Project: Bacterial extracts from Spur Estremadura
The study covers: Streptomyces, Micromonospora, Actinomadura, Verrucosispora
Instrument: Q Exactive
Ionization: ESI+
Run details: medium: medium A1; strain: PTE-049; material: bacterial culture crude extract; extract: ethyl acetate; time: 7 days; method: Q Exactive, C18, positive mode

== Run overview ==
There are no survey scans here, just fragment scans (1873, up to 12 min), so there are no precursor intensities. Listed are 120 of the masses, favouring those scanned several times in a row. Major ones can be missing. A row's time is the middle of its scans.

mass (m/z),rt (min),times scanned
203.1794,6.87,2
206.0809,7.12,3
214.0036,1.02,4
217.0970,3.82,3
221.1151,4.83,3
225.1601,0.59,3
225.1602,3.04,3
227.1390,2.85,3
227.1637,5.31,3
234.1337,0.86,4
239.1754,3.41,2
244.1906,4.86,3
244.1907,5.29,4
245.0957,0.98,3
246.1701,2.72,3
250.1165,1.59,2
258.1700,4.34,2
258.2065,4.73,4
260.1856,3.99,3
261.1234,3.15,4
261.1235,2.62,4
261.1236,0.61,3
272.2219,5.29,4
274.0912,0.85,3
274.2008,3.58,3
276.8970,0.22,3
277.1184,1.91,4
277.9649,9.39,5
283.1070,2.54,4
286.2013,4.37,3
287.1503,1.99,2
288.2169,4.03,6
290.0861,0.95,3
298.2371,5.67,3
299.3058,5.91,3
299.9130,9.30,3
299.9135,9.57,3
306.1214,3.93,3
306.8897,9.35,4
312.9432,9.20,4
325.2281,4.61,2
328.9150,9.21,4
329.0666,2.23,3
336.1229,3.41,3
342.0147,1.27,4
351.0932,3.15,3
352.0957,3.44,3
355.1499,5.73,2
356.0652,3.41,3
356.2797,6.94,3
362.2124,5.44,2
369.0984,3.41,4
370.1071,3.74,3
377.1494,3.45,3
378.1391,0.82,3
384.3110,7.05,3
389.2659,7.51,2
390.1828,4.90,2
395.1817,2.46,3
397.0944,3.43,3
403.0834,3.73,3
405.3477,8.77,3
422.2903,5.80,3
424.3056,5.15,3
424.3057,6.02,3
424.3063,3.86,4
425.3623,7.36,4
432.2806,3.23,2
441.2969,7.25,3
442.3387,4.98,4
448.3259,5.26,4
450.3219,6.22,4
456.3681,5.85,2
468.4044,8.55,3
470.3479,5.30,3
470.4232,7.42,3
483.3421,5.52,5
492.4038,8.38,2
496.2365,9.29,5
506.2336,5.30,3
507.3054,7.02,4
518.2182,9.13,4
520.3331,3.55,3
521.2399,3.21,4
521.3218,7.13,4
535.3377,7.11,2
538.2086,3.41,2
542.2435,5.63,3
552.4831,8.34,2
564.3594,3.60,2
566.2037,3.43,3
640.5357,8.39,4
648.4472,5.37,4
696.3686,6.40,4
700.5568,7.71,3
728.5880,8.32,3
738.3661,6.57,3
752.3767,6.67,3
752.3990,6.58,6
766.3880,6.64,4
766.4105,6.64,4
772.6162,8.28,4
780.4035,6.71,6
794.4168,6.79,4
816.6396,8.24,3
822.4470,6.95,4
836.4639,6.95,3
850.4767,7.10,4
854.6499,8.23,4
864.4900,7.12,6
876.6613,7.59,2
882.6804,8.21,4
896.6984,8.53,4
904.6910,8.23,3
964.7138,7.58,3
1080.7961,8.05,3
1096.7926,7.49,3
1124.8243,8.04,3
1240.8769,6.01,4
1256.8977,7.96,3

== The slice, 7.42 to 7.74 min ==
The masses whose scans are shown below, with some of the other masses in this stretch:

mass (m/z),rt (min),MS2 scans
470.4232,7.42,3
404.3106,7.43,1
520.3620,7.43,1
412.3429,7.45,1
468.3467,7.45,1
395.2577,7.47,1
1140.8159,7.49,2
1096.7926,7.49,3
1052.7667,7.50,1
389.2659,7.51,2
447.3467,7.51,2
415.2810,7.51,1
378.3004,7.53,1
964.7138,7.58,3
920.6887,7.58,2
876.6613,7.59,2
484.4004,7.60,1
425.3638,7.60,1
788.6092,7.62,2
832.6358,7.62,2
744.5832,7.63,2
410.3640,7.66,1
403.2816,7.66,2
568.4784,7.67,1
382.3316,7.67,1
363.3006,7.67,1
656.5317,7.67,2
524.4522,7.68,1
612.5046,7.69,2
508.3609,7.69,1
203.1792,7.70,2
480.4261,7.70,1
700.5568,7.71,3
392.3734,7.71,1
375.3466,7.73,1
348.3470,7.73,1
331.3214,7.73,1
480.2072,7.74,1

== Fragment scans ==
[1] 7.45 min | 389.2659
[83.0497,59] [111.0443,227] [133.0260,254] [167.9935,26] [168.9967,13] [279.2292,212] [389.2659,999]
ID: Ion C22H38NaO4+, likely [M+Na]+ of C22H38O4; structure open.
Assigned peaks: 389.2659 = C22H38NaO4+ (precursor); 279.2292 = C16H32NaO2+; 133.0260 = C6H6NaO2+; 111.0443 = C6H7O2+; 83.0497 = C5H7O+
Possible structures for C22H38O4 [M+Na]+ (probability): CCCCCCCCCCCCCCCC(=O)OCc1ccc(CO)o1 (in silico) (15%); not listed (85%)

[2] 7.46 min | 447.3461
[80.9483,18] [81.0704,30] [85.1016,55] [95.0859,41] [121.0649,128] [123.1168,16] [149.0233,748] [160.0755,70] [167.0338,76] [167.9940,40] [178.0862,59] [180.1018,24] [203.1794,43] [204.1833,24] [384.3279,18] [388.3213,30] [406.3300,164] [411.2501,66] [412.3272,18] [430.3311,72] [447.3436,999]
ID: By mass alone: 121.0649 C8H9O+, 95.0859 C7H11+, 85.1016 C6H13+. Candidate ion formulas, none certain: C28H47O4+, score 0.48. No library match.

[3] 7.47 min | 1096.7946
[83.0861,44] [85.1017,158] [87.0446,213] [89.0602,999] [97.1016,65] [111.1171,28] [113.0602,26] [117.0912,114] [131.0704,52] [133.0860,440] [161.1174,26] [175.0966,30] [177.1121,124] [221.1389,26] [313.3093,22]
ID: [M+NH4]+ of C54H110O20; a weak lead is CCCCCCCCCCCCCCCCOCCOCCOCCOCCOCCOCCOCCOCCOCCOCCOCCOCCOCCOCCOCCOCCOCCOCCOCCO or something close to it.
Assigned peaks: 177.1121 = C8H17O4+; 133.0860 = C6H13O3+; 131.0704 = C6H11O3+; 117.0912 = C6H13O2+; 97.1016 = C7H13+; 89.0602 = C4H9O2+; 87.0446 = C4H7O2+; 85.1017 = C6H13+; 83.0861 = C6H11+
Possible structures for C54H110O20 [M+NH4]+ (probability): CCCCCCCCCCCCCCCCOCCOCCOCCOCCOCCOCCOCCOCCOCCOCCOCCOCCOCCOCCOCCOCCOCCOCCOCCO (36%); not listed (64%)

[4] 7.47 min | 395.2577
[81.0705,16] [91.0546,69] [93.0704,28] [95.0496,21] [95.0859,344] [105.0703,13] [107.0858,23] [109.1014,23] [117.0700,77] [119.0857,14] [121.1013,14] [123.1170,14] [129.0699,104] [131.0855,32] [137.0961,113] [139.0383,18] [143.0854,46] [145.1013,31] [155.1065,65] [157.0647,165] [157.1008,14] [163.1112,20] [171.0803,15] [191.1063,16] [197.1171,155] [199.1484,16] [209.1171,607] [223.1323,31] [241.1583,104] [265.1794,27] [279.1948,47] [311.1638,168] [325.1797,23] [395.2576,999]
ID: Best ion formula, uncertain: C26H35O3+.
Assigned peaks: 395.2576 = C26H35O3+ (precursor); 311.1638 = C20H23O3+ loss of C6H12; 279.1948 = C17H27O3+; 265.1794 = C16H25O3+; 241.1583 = C17H21O+; 223.1323 = C13H19O3+; 209.1171 = C12H17O3+; 197.1171 = C11H17O3+; 157.0647 = C11H9O+; 155.1065 = C9H15O2+; 145.1013 = C11H13+; 143.0854 = C11H11+; 137.0961 = C9H13O+; 131.0855 = C10H11+; 129.0699 = C10H9+; 117.0700 = C9H9+; 95.0859 = C7H11+; 93.0704 = C7H9+; 91.0546 = C7H7+

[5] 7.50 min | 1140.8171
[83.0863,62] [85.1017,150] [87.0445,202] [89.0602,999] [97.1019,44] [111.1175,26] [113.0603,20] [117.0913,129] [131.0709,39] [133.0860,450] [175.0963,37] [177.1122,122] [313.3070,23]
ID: [M+NH4]+ of C56H114O21; a weak lead is Polyethylene glycol cetyl ether, CCCCCCCCCCCCCCCCOCCOCCOCCOCCOCCOCCOCCOCCOCCOCCOCCOCCOCCOCCOCCOCCOCCOCCOCCOCCO or something close to it.
Assigned peaks: 177.1122 = C8H17O4+; 133.0860 = C6H13O3+; 117.0913 = C6H13O2+; 97.1019 = C7H13+; 89.0602 = C4H9O2+; 87.0445 = C4H7O2+; 85.1017 = C6H13+; 83.0863 = C6H11+
Possible structures for C56H114O21 [M+NH4]+ (probability): Polyethylene glycol cetyl ether, CCCCCCCCCCCCCCCCOCCOCCOCCOCCOCCOCCOCCOCCOCCOCCOCCOCCOCCOCCOCCOCCOCCOCCOCCOCCO (37%); not listed (63%)

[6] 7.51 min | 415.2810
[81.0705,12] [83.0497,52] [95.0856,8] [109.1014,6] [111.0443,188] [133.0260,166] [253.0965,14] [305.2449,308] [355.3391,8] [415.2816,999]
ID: Ion C24H40NaO4+, likely [M+Na]+ of C24H40O4; structure open. Class: Fatty Acyls.
Assigned peaks: 415.2816 = C24H40NaO4+ (precursor); 305.2449 = C18H34NaO2+; 133.0260 = C6H6NaO2+; 111.0443 = C6H7O2+; 83.0497 = C5H7O+
Possible structures for C24H40O4 [M+Na]+ (probability): CCCCCCCCC=CCCCCCCCC(=O)OCc1ccc(CO)o1 (in silico) (17%); not listed (83%)

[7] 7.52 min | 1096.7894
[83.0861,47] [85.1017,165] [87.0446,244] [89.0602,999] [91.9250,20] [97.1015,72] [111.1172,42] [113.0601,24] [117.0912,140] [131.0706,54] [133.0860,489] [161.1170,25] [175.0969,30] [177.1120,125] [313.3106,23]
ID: [M+NH4]+ of C54H110O20; a weak lead is CCCCCCCCCCCCCCCCOCCOCCOCCOCCOCCOCCOCCOCCOCCOCCOCCOCCOCCOCCOCCOCCOCCOCCOCCO or something close to it.
Assigned peaks: 177.1120 = C8H17O4+; 133.0860 = C6H13O3+; 131.0706 = C6H11O3+; 117.0912 = C6H13O2+; 111.1172 = C8H15+; 97.1015 = C7H13+; 89.0602 = C4H9O2+; 87.0446 = C4H7O2+; 85.1017 = C6H13+; 83.0861 = C6H11+
Possible structures for C54H110O20 [M+NH4]+ (probability): CCCCCCCCCCCCCCCCOCCOCCOCCOCCOCCOCCOCCOCCOCCOCCOCCOCCOCCOCCOCCOCCOCCOCCOCCO (36%); not listed (64%)

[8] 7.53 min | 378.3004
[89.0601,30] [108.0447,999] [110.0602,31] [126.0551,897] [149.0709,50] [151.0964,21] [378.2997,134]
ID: Ion formula C23H40NO3+; adduct and structure open.
Assigned peaks: 378.2997 = C23H40NO3+ (precursor); 126.0551 = C6H8NO2+; 108.0447 = C6H6NO+

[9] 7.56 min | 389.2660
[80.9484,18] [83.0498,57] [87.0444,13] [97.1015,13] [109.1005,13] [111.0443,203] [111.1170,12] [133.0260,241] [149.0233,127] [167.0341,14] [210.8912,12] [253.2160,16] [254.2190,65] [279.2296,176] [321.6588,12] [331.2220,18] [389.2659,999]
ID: Ion C22H38NaO4+, likely [M+Na]+ of C22H38O4; structure open.
Assigned peaks: 389.2659 = C22H38NaO4+ (precursor); 279.2296 = C16H32NaO2+; 253.2160 = C16H29O2+; 133.0260 = C6H6NaO2+; 111.1170 = C8H15+; 111.0443 = C6H7O2+; 109.1005 = C8H13+; 97.1015 = C7H13+; 87.0444 = C4H7O2+; 83.0498 = C5H7O+
Possible structures for C22H38O4 [M+Na]+ (probability): CCCCCCCCCCCCCCCC(=O)OCc1ccc(CO)o1 (in silico) (15%); not listed (85%)

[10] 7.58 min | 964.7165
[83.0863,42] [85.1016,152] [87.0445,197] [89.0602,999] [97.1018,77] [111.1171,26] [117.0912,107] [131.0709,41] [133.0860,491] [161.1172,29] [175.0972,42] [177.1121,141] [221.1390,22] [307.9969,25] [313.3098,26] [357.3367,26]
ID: Ion C48H102NO17+, likely [M+NH4]+ of C48H98O17; structure open.
Assigned peaks: 177.1121 = C8H17O4+; 175.0972 = C8H15O4+; 133.0860 = C6H13O3+; 131.0709 = C6H11O3+; 117.0912 = C6H13O2+; 97.1018 = C7H13+; 89.0602 = C4H9O2+; 87.0445 = C4H7O2+; 85.1016 = C6H13+; 83.0863 = C6H11+

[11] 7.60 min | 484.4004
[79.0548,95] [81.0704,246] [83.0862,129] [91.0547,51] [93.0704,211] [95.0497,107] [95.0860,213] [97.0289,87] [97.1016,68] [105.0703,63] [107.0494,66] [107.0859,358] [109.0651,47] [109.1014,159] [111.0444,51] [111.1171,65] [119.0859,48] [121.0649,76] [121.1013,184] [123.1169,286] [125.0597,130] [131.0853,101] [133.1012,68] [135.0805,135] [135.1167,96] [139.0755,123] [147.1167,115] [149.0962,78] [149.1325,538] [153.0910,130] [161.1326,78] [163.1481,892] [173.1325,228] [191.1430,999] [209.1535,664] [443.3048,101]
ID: The ion is best explained as C28H54NO5+.
Assigned peaks: 209.1535 = C13H21O2+; 191.1430 = C13H19O+; 173.1325 = C13H17+; 163.1481 = C12H19+; 161.1326 = C12H17+; 153.0910 = C9H13O2+; 149.1325 = C11H17+; 149.0962 = C10H13O+; 147.1167 = C11H15+; 139.0755 = C8H11O2+; 135.1167 = C10H15+; 135.0805 = C9H11O+; 133.1012 = C10H13+; 131.0853 = C10H11+; 125.0597 = C7H9O2+; 123.1169 = C9H15+; 121.1013 = C9H13+; 121.0649 = C8H9O+; 119.0859 = C9H11+; 111.1171 = C8H15+; 111.0444 = C6H7O2+; 109.1014 = C8H13+; 109.0651 = C7H9O+; 107.0859 = C8H11+; 107.0494 = C7H7O+; 105.0703 = C8H9+; 97.1016 = C7H13+; 97.0289 = C5H5O2+; 95.0860 = C7H11+; 95.0497 = C6H7O+; 93.0704 = C7H9+; 91.0547 = C7H7+; 83.0862 = C6H11+; 81.0704 = C6H9+; 79.0548 = C6H7+

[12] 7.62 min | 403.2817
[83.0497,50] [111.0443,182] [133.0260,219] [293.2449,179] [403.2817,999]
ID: Ion C23H40NaO4+, likely [M+Na]+ of C23H40O4; structure open. Class: Fatty Acyls.
Assigned peaks: 403.2817 = C23H40NaO4+ (precursor); 293.2449 = C17H34NaO2+; 133.0260 = C6H6NaO2+; 111.0443 = C6H7O2+; 83.0497 = C5H7O+
Possible structures for C23H40O4 [M+Na]+ (probability): CCCCCCCCCCCCCCCCC(=O)OCc1ccc(CO)o1 (in silico) (15%); not listed (85%)

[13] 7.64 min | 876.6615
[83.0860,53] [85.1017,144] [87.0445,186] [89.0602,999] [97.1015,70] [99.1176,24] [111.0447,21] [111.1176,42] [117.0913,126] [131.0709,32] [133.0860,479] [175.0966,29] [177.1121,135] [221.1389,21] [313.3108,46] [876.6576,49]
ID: Ion C44H94NO15+, likely [M+NH4]+ of C44H90O15; structure open. Class: Organooxygen compounds.
Assigned peaks: 876.6576 = C44H94NO15+ (precursor); 313.3108 = C20H41O2+; 177.1121 = C8H17O4+; 133.0860 = C6H13O3+; 117.0913 = C6H13O2+; 111.1176 = C8H15+; 97.1015 = C7H13+; 89.0602 = C4H9O2+; 87.0445 = C4H7O2+; 85.1017 = C6H13+; 83.0860 = C6H11+
Possible structures for C44H90O15 [M+NH4]+ (probability): CCCCCCCCCCCCCCCCOCCOCCOCCOCCOCCOCCOCCOCCOCCOCCOCCOCCOCCOCCO (43%); not listed (57%)

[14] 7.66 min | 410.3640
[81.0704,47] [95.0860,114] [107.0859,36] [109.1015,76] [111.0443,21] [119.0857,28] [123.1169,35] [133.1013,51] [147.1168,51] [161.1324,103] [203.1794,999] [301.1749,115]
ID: Ion formula C25H48NO3+; adduct and structure open. Class: Fatty Acyls. This scan alone may not settle the call.
Assigned peaks: 203.1794 = C15H23+; 161.1324 = C12H17+; 147.1168 = C11H15+; 133.1013 = C10H13+; 109.1015 = C8H13+; 95.0860 = C7H11+; 81.0704 = C6H9+

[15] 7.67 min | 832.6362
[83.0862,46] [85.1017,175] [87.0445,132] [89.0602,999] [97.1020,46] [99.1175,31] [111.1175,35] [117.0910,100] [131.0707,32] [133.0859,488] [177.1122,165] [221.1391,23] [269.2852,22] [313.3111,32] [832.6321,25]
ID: Ion C42H90NO14+, likely [M+NH4]+ of C42H86O14; structure open. Class: Organooxygen compounds.
Assigned peaks: 832.6321 = C42H90NO14+ (precursor); 177.1122 = C8H17O4+; 133.0859 = C6H13O3+; 117.0910 = C6H13O2+; 97.1020 = C7H13+; 89.0602 = C4H9O2+; 87.0445 = C4H7O2+; 85.1017 = C6H13+; 83.0862 = C6H11+

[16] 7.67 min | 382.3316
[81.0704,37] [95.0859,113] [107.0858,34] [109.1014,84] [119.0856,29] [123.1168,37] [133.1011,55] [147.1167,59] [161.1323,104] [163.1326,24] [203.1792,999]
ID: Ion C23H44NO3+, likely [M+NH4]+ of C23H40O3; structure open. Class: Prenol lipids.
Assigned peaks: 203.1792 = C15H23+; 161.1323 = C12H17+; 147.1167 = C11H15+; 133.1011 = C10H13+; 109.1014 = C8H13+; 95.0859 = C7H11+

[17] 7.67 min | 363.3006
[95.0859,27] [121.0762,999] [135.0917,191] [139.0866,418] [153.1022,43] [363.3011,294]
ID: Ion C22H39N2O2+, likely [M+H]+ of C22H38N2O2; structure open.
Assigned peaks: 363.3011 = C22H39N2O2+ (precursor); 153.1022 = C8H13N2O+; 139.0866 = C7H11N2O+; 135.0917 = C8H11N2+; 121.0762 = C7H9N2+

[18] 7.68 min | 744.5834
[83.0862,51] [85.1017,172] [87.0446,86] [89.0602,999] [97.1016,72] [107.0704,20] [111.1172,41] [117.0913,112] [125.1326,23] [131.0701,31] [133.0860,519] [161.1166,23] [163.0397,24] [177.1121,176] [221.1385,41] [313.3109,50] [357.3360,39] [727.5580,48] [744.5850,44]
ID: Ion C38H82NO12+, likely [M+NH4]+ of C38H78O12; structure open. Class: Organooxygen compounds.
Assigned peaks: 744.5850 = C38H82NO12+ (precursor); 727.5580 = C38H79O12+ loss of NH3; 313.3109 = C20H41O2+; 221.1385 = C10H21O5+; 177.1121 = C8H17O4+; 133.0860 = C6H13O3+; 117.0913 = C6H13O2+; 111.1172 = C8H15+; 97.1016 = C7H13+; 89.0602 = C4H9O2+; 87.0446 = C4H7O2+; 85.1017 = C6H13+; 83.0862 = C6H11+
Possible structures for C38H78O12 [M+NH4]+ (probability): CCCCCCCCCCCCCCCCOCCOCCOCCOCCOCCOCCOCCOCCOCCOCCOCCO (44%); not listed (56%)

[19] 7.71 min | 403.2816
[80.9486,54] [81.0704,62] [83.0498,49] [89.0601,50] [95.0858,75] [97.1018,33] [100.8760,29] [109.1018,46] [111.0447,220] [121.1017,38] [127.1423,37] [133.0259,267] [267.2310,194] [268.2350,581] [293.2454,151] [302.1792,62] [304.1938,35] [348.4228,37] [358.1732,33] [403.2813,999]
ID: Ion C23H40NaO4+, likely [M+Na]+ of C23H40O4; structure open. Class: Fatty Acyls. This scan alone may not settle the call.
Assigned peaks: 403.2813 = C23H40NaO4+ (precursor); 293.2454 = C17H34NaO2+; 267.2310 = C17H31O2+; 133.0259 = C6H6NaO2+; 121.1017 = C9H13+; 111.0447 = C6H7O2+; 109.1018 = C8H13+; 97.1018 = C7H13+; 95.0858 = C7H11+; 83.0498 = C5H7O+; 81.0704 = C6H9+
Possible structures for C23H40O4 [M+Na]+ (probability): CCCCCCCCCCCCCCCCC(=O)OCc1ccc(CO)o1 (in silico) (12%); not listed (88%)

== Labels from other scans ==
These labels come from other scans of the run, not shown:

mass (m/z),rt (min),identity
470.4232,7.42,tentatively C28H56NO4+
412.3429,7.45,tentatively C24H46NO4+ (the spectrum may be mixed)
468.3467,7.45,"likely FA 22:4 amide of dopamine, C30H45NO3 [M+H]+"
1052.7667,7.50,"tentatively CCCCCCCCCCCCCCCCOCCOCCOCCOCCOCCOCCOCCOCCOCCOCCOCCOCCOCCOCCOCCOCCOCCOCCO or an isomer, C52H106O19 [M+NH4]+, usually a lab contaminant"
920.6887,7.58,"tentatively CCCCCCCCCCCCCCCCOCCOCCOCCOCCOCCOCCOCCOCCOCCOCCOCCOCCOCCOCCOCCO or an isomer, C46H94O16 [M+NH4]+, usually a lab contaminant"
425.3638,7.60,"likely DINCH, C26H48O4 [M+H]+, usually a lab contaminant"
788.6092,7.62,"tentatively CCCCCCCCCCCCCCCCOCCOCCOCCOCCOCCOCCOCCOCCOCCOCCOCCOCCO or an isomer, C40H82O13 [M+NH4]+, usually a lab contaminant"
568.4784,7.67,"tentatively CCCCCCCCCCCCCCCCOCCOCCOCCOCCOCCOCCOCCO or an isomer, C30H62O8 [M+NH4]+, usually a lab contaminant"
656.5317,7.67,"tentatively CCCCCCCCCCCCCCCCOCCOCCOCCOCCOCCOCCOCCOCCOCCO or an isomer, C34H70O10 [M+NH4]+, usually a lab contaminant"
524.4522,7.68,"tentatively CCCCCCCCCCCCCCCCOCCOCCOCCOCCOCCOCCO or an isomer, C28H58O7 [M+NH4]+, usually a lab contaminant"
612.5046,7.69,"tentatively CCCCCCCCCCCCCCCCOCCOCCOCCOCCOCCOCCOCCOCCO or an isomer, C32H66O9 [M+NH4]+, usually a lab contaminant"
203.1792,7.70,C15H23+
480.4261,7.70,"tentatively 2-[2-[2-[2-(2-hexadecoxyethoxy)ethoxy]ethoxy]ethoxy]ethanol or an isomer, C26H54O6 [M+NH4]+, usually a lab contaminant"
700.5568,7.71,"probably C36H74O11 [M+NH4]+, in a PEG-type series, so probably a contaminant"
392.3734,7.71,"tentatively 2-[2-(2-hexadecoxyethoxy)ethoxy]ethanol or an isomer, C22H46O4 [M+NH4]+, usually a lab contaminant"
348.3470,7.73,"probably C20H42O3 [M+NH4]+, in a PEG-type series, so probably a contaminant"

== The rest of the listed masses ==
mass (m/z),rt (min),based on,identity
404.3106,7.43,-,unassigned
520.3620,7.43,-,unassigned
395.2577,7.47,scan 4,tentatively C26H35O3+
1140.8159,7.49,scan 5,"tentatively Polyethylene glycol cetyl ether or an isomer, C56H114O21 [M+NH4]+, usually a lab contaminant"
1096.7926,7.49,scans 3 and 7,"tentatively CCCCCCCCCCCCCCCCOCCOCCOCCOCCOCCOCCOCCOCCOCCOCCOCCOCCOCCOCCOCCOCCOCCOCCOCCO or an isomer, C54H110O20 [M+NH4]+, usually a lab contaminant"
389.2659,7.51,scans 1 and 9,probably C22H38O4 [M+Na]+
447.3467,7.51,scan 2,unassigned
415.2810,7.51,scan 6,probably C24H40O4 [M+Na]+
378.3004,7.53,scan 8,C23H40NO3+
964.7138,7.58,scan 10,"probably C48H98O17 [M+NH4]+, in a PEG-type series, so probably a contaminant"
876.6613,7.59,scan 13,"probably C44H90O15 [M+NH4]+, in a PEG-type series, so probably a contaminant"
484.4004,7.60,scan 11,C28H54NO5+
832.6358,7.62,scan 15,"probably C42H86O14 [M+NH4]+, in a PEG-type series, so probably a contaminant"
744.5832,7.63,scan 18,"probably C38H78O12 [M+NH4]+, in a PEG-type series, so probably a contaminant"
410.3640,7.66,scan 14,probably C25H48NO3+
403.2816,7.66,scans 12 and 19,probably C23H40O4 [M+Na]+
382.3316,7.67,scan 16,probably C23H40O3 [M+NH4]+
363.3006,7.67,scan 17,probably C22H38N2O2 [M+H]+
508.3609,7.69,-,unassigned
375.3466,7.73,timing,"probably [M+H]+ of the molecule that gives 392.3734 (tentatively 2-[2-(2-hexadecoxyethoxy)ethoxy]ethanol or an isomer), usually a lab contaminant"
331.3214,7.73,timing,"probably [M+H]+ of the molecule that gives 348.3470 (C20H42O3), in a PEG-type series, so probably a contaminant"
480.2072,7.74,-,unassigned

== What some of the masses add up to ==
- At 7.71 min, 2 masses probably come from one molecule, tentatively 2-[2-(2-hexadecoxyethoxy)ethoxy]ethanol or an isomer (C22H46O4), usually a lab contaminant: 392.3734 [M+NH4]+ and 375.3466 [M+H]+.
- At 7.73 min, 2 masses probably come from one molecule, C20H42O3, in a PEG-type series, so probably a contaminant: 348.3470 [M+NH4]+ and 331.3214 [M+H]+.